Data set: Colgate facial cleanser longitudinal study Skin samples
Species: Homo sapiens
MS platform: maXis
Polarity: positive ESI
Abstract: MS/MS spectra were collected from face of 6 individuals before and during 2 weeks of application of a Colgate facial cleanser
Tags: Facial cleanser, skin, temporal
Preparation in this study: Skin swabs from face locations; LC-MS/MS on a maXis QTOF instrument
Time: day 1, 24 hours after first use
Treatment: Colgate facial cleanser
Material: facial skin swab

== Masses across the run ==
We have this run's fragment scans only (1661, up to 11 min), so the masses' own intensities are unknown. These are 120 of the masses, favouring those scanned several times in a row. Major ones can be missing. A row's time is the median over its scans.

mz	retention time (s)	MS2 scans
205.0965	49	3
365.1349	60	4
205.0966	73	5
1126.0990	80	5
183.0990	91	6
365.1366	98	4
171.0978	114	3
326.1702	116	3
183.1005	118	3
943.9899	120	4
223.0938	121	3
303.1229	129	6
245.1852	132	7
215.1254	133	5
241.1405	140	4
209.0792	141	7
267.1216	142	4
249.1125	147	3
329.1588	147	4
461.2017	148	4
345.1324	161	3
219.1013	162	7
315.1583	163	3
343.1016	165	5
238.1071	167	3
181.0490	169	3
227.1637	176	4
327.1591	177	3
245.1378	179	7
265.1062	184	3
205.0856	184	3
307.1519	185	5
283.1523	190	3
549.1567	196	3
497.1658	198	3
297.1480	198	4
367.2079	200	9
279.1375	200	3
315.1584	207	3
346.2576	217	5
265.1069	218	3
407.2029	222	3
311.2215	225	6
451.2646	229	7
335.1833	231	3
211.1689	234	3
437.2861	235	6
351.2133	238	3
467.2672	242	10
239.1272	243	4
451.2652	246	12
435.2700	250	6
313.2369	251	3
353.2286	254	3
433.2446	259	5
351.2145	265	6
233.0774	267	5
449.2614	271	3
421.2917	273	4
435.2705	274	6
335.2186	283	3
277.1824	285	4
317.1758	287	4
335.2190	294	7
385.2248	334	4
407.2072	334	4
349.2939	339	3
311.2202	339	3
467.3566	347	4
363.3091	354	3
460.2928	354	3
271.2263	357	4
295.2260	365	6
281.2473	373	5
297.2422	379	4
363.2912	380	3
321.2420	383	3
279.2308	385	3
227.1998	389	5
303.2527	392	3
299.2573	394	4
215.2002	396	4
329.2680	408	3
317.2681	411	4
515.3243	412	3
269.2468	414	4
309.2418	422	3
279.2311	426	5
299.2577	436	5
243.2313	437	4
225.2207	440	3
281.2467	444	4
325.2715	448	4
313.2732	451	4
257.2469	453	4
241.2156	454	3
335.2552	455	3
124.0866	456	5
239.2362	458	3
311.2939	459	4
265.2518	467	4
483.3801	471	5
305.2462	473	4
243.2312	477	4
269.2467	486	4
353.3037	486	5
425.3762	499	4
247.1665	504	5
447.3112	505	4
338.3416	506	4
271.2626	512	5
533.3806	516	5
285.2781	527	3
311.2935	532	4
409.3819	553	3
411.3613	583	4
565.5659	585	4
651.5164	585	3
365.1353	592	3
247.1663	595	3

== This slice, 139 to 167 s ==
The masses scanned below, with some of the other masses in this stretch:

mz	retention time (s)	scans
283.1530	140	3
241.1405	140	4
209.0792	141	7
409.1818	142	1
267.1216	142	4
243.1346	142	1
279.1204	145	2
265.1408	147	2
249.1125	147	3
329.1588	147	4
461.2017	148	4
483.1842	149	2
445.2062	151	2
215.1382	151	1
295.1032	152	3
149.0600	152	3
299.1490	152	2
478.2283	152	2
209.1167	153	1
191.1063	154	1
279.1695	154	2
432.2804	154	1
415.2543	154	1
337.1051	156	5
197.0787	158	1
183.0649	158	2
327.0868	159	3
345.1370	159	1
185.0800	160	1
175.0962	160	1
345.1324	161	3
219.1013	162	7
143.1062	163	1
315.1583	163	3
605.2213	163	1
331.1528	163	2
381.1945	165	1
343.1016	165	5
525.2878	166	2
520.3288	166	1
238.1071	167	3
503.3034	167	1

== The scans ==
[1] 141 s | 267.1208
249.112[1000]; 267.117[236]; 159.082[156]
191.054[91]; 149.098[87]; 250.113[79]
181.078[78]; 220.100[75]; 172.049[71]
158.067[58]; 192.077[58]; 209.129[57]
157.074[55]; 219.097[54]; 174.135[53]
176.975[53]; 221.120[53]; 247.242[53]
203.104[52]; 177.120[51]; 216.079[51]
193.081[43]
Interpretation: Ion C14H19O5+, likely [M+H]+ of C14H18O5; structure open. This scan alone may not settle the call. Estimated probability 0.76.
Assigned peaks: m/z 249.112 C14H17O4+

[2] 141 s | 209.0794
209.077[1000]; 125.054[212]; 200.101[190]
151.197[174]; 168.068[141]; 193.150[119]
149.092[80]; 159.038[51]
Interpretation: Ion formula probably C9H14NaO4+. This scan alone may not settle the call.

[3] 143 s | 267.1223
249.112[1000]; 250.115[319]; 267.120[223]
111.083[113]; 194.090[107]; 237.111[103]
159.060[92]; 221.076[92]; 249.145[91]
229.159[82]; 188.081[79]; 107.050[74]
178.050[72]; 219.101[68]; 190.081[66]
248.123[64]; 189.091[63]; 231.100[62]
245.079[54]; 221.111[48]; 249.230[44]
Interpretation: Ion formula probably C14H19O5+. Estimated probability 0.73.
Assigned peaks: m/z 107.050 C7H7O+ | m/z 189.091 C12H13O2+ | m/z 219.101 C13H15O3+ | m/z 231.100 C14H15O3+ | m/z 237.111 C13H17O4+ | m/z 249.112 C14H17O4+ | m/z 267.120 C14H19O5+ (precursor)

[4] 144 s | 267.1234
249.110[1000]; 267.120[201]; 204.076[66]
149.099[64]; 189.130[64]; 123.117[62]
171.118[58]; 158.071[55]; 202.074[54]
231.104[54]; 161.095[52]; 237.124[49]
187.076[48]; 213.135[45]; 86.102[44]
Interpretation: Ion C14H19O5+, likely [M+H]+ of C14H18O5; structure open. This scan alone may not settle the call. Estimated probability 0.76.
Assigned peaks: m/z 123.117 C9H15+ | m/z 161.095 C11H13O+ | m/z 171.118 C13H15+ | m/z 187.076 C12H11O2+ | m/z 249.110 C14H17O4+ | m/z 267.120 C14H19O5+ (precursor)

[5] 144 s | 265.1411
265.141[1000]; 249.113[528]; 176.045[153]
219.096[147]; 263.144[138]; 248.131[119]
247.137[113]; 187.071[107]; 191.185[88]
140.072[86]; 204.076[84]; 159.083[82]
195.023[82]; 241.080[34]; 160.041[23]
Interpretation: Ion formula probably C15H21O4+. This scan alone may not settle the call.

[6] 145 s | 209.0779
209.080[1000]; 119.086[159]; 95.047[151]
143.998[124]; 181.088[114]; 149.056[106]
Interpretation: Ion C9H14NaO4+, likely [M+Na]+ of C9H14O4; structure open. Estimated probability 0.72.
Assigned peaks: m/z 95.047 C4H8NaO+ | m/z 149.056 C7H10NaO2+ | m/z 209.080 C9H14NaO4+ (precursor)
Candidates for C9H14O4 [M+Na]+, with the chance of each: 6-acetyloxy-4-methylhex-4-enoic acid, CC(=O)OCC=C(C)CCC(=O)O: 19% | CC(=O)OC(C)C(C)C=CC(=O)O (in silico): 3% | something else: 78%

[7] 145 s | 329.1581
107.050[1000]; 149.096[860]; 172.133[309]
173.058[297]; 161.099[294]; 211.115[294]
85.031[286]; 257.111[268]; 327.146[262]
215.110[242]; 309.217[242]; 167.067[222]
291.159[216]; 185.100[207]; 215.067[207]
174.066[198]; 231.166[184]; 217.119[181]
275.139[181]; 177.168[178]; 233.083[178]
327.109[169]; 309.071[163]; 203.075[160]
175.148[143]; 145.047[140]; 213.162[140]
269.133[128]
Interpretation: Ion formula probably C16H25O7+. Much of the strong signal is not assigned to this ion.

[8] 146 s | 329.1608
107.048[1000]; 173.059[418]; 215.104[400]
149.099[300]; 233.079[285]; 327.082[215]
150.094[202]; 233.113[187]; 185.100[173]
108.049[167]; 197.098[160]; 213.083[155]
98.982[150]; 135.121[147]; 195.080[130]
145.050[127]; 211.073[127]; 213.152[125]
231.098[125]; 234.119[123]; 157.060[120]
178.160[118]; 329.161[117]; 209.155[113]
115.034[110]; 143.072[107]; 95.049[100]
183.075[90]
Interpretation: Ion formula probably C16H25O7+. This scan alone may not settle the call. Much of the strong signal is not assigned to this ion.

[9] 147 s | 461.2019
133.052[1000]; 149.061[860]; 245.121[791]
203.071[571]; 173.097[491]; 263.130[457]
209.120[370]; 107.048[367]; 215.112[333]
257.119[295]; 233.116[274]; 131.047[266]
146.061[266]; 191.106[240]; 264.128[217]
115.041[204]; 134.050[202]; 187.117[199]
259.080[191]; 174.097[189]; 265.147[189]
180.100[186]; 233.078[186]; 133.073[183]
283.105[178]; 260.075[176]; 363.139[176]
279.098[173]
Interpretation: Composition C21H33O11+; not identified further. Much of the strong signal is not assigned to this ion.

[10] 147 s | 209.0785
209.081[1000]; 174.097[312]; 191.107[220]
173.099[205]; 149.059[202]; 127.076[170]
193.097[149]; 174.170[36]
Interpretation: Mass differences fit C2H4O2 to 149.059.

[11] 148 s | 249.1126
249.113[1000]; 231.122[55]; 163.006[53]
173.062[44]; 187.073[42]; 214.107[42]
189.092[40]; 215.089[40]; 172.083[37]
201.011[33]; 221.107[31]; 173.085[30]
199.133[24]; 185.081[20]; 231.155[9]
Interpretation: Ion formula probably C14H17O4+. This scan alone may not settle the call.

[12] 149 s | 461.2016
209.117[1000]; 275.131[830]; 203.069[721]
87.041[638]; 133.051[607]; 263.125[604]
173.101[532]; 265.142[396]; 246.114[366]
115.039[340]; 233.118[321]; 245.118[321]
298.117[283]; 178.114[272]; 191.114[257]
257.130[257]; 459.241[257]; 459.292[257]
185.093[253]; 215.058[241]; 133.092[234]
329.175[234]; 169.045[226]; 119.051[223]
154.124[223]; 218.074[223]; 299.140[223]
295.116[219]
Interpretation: Composition C21H33O11+; not identified further. This scan alone may not settle the call. Much of the strong signal is not assigned to this ion.

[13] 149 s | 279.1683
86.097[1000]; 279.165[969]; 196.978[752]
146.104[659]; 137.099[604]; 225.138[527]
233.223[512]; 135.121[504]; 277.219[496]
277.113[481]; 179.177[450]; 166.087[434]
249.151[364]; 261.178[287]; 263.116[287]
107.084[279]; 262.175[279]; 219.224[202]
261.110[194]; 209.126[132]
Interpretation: Mass differences fit 3 H2O to 225.138. By mass alone: 86.097 C5H12N+. Often a marker: 86.097 (leucine or isoleucine immonium); isomers are possible.

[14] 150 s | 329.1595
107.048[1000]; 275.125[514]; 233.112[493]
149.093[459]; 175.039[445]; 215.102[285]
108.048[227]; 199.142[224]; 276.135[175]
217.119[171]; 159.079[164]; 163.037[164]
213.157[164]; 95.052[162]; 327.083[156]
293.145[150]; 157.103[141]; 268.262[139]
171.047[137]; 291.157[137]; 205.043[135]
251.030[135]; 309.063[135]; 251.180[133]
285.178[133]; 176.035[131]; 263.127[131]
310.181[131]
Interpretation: Ion formula probably C16H25O7+. This scan alone may not settle the call. Much of the strong signal is not assigned to this ion.

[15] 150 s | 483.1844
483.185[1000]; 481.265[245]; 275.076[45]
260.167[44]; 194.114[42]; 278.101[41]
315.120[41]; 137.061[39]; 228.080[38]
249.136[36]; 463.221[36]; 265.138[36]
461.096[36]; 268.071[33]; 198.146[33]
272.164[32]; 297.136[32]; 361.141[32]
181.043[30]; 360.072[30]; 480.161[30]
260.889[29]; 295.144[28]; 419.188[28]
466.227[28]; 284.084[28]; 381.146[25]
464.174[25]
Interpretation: Composition C21H32NaO11+; not identified further. This ion alone may not settle the call.

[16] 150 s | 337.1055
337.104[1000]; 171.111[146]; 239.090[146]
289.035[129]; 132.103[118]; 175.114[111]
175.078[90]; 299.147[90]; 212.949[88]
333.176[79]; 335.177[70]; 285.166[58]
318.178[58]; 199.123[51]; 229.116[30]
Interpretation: Ion formula probably C18H18NaO5+. This ion alone may not settle the call.

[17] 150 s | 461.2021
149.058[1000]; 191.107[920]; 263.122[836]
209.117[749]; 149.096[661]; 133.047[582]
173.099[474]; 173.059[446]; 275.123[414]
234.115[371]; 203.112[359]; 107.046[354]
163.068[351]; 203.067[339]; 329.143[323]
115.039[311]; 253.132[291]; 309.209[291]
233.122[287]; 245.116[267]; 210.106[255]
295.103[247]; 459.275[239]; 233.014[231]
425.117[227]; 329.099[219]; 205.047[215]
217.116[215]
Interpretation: Composition C21H33O11+; not identified further. This scan alone may not settle the call. Much of the strong signal is not assigned to this ion.

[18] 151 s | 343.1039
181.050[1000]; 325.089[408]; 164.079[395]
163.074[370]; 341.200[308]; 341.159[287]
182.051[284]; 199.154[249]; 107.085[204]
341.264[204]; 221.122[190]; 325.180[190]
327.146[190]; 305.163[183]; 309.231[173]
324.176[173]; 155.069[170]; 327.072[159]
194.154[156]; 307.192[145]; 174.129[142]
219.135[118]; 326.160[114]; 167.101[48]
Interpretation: Mass differences fit C6H10O5 to 181.050. By mass alone: 174.129 C12H16N+.

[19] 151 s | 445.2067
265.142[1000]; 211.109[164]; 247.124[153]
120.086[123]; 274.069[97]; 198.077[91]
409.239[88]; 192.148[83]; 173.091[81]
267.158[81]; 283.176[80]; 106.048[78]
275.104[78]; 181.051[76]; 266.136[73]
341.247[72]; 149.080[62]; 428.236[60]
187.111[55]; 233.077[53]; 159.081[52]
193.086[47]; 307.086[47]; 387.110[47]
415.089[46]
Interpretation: Ion formula probably C21H33O10+. Estimated probability 0.83.
Assigned peaks: m/z 149.080 C6H13O4+ | m/z 159.081 C11H11O+ | m/z 187.111 C13H15O+ | m/z 193.086 C11H13O3+ | m/z 265.142 C15H21O4+ | m/z 267.158 C15H23O4+ | m/z 283.176 C12H27O7+

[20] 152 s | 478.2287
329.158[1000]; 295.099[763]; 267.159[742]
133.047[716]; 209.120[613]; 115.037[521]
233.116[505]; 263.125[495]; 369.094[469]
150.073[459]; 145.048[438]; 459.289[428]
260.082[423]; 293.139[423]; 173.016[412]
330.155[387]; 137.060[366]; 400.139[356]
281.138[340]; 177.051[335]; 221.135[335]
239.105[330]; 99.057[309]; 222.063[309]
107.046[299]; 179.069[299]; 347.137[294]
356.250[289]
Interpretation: Ion formula probably C21H36NO11+.

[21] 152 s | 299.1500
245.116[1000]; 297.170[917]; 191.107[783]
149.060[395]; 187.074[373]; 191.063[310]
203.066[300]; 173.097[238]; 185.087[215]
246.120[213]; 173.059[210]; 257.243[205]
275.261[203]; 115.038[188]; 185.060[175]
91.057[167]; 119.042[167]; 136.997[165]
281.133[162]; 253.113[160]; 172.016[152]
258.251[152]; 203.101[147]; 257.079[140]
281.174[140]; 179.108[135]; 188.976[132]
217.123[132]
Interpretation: Ion formula probably C15H23O6+. This scan alone may not settle the call. Much of the strong signal is not assigned to this ion.

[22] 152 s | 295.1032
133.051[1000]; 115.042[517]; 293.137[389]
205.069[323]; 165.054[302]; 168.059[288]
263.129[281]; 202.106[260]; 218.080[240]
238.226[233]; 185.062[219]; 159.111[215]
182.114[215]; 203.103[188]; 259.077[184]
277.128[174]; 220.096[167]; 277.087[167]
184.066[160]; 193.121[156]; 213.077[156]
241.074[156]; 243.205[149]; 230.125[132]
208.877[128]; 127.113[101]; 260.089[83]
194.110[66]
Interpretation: Ion formula probably C11H19O9+. This scan alone may not settle the call.

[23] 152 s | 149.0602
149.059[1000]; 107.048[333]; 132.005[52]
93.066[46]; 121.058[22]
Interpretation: Composition C9H9O2+; not identified further. Estimated probability 0.95.
Assigned peaks: m/z 107.048 C7H7O+ | m/z 149.059 C9H9O2+ (precursor)

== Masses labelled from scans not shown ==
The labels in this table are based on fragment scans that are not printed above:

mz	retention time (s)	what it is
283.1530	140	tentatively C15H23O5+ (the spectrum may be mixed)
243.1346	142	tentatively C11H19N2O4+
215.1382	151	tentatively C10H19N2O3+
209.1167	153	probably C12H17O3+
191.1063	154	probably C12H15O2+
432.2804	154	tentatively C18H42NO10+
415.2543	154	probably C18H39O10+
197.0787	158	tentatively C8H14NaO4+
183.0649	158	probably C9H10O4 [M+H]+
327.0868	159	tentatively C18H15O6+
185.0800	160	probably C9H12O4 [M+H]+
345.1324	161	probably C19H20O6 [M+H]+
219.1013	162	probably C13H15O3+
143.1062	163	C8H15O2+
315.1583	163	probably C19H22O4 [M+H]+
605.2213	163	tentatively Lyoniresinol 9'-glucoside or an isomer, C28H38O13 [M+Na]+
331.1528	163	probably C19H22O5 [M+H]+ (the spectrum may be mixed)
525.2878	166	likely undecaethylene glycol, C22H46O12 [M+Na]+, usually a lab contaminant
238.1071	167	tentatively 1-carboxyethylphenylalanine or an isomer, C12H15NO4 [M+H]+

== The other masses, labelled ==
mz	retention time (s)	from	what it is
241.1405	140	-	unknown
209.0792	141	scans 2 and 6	probably C9H14O4 [M+Na]+
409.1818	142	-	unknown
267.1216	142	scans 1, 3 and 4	probably C14H18O5 [M+H]+
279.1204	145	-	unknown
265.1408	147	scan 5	tentatively C15H21O4+
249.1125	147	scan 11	tentatively C14H17O4+
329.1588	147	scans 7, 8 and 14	tentatively C16H25O7+ (the spectrum may be mixed)
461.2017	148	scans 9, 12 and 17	probably C21H33O11+ (the spectrum may be mixed)
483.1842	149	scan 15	probably C21H32NaO11+
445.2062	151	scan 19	tentatively C21H33O10+
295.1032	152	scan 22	tentatively C11H19O9+
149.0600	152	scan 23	C9H9O2+
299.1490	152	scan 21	tentatively C15H23O6+ (the spectrum may be mixed)
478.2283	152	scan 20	tentatively C21H36NO11+
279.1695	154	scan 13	unknown
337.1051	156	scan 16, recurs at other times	tentatively C18H18NaO5+ (perhaps background, or a peak's tail)
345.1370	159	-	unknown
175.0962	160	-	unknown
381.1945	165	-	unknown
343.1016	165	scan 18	unknown
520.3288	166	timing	probably [M+NH4]+ of the molecule that gives 525.2878 (likely undecaethylene glycol), usually a lab contaminant
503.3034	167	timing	probably [M+H]+ of the molecule that gives 525.2878 (likely undecaethylene glycol), usually a lab contaminant

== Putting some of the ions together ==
- At 166 s, 3 masses probably come from one molecule, likely undecaethylene glycol (C22H46O12), usually a lab contaminant: 525.2878 [M+Na]+, 503.3034 [M+H]+ and 520.3288 [M+NH4]+.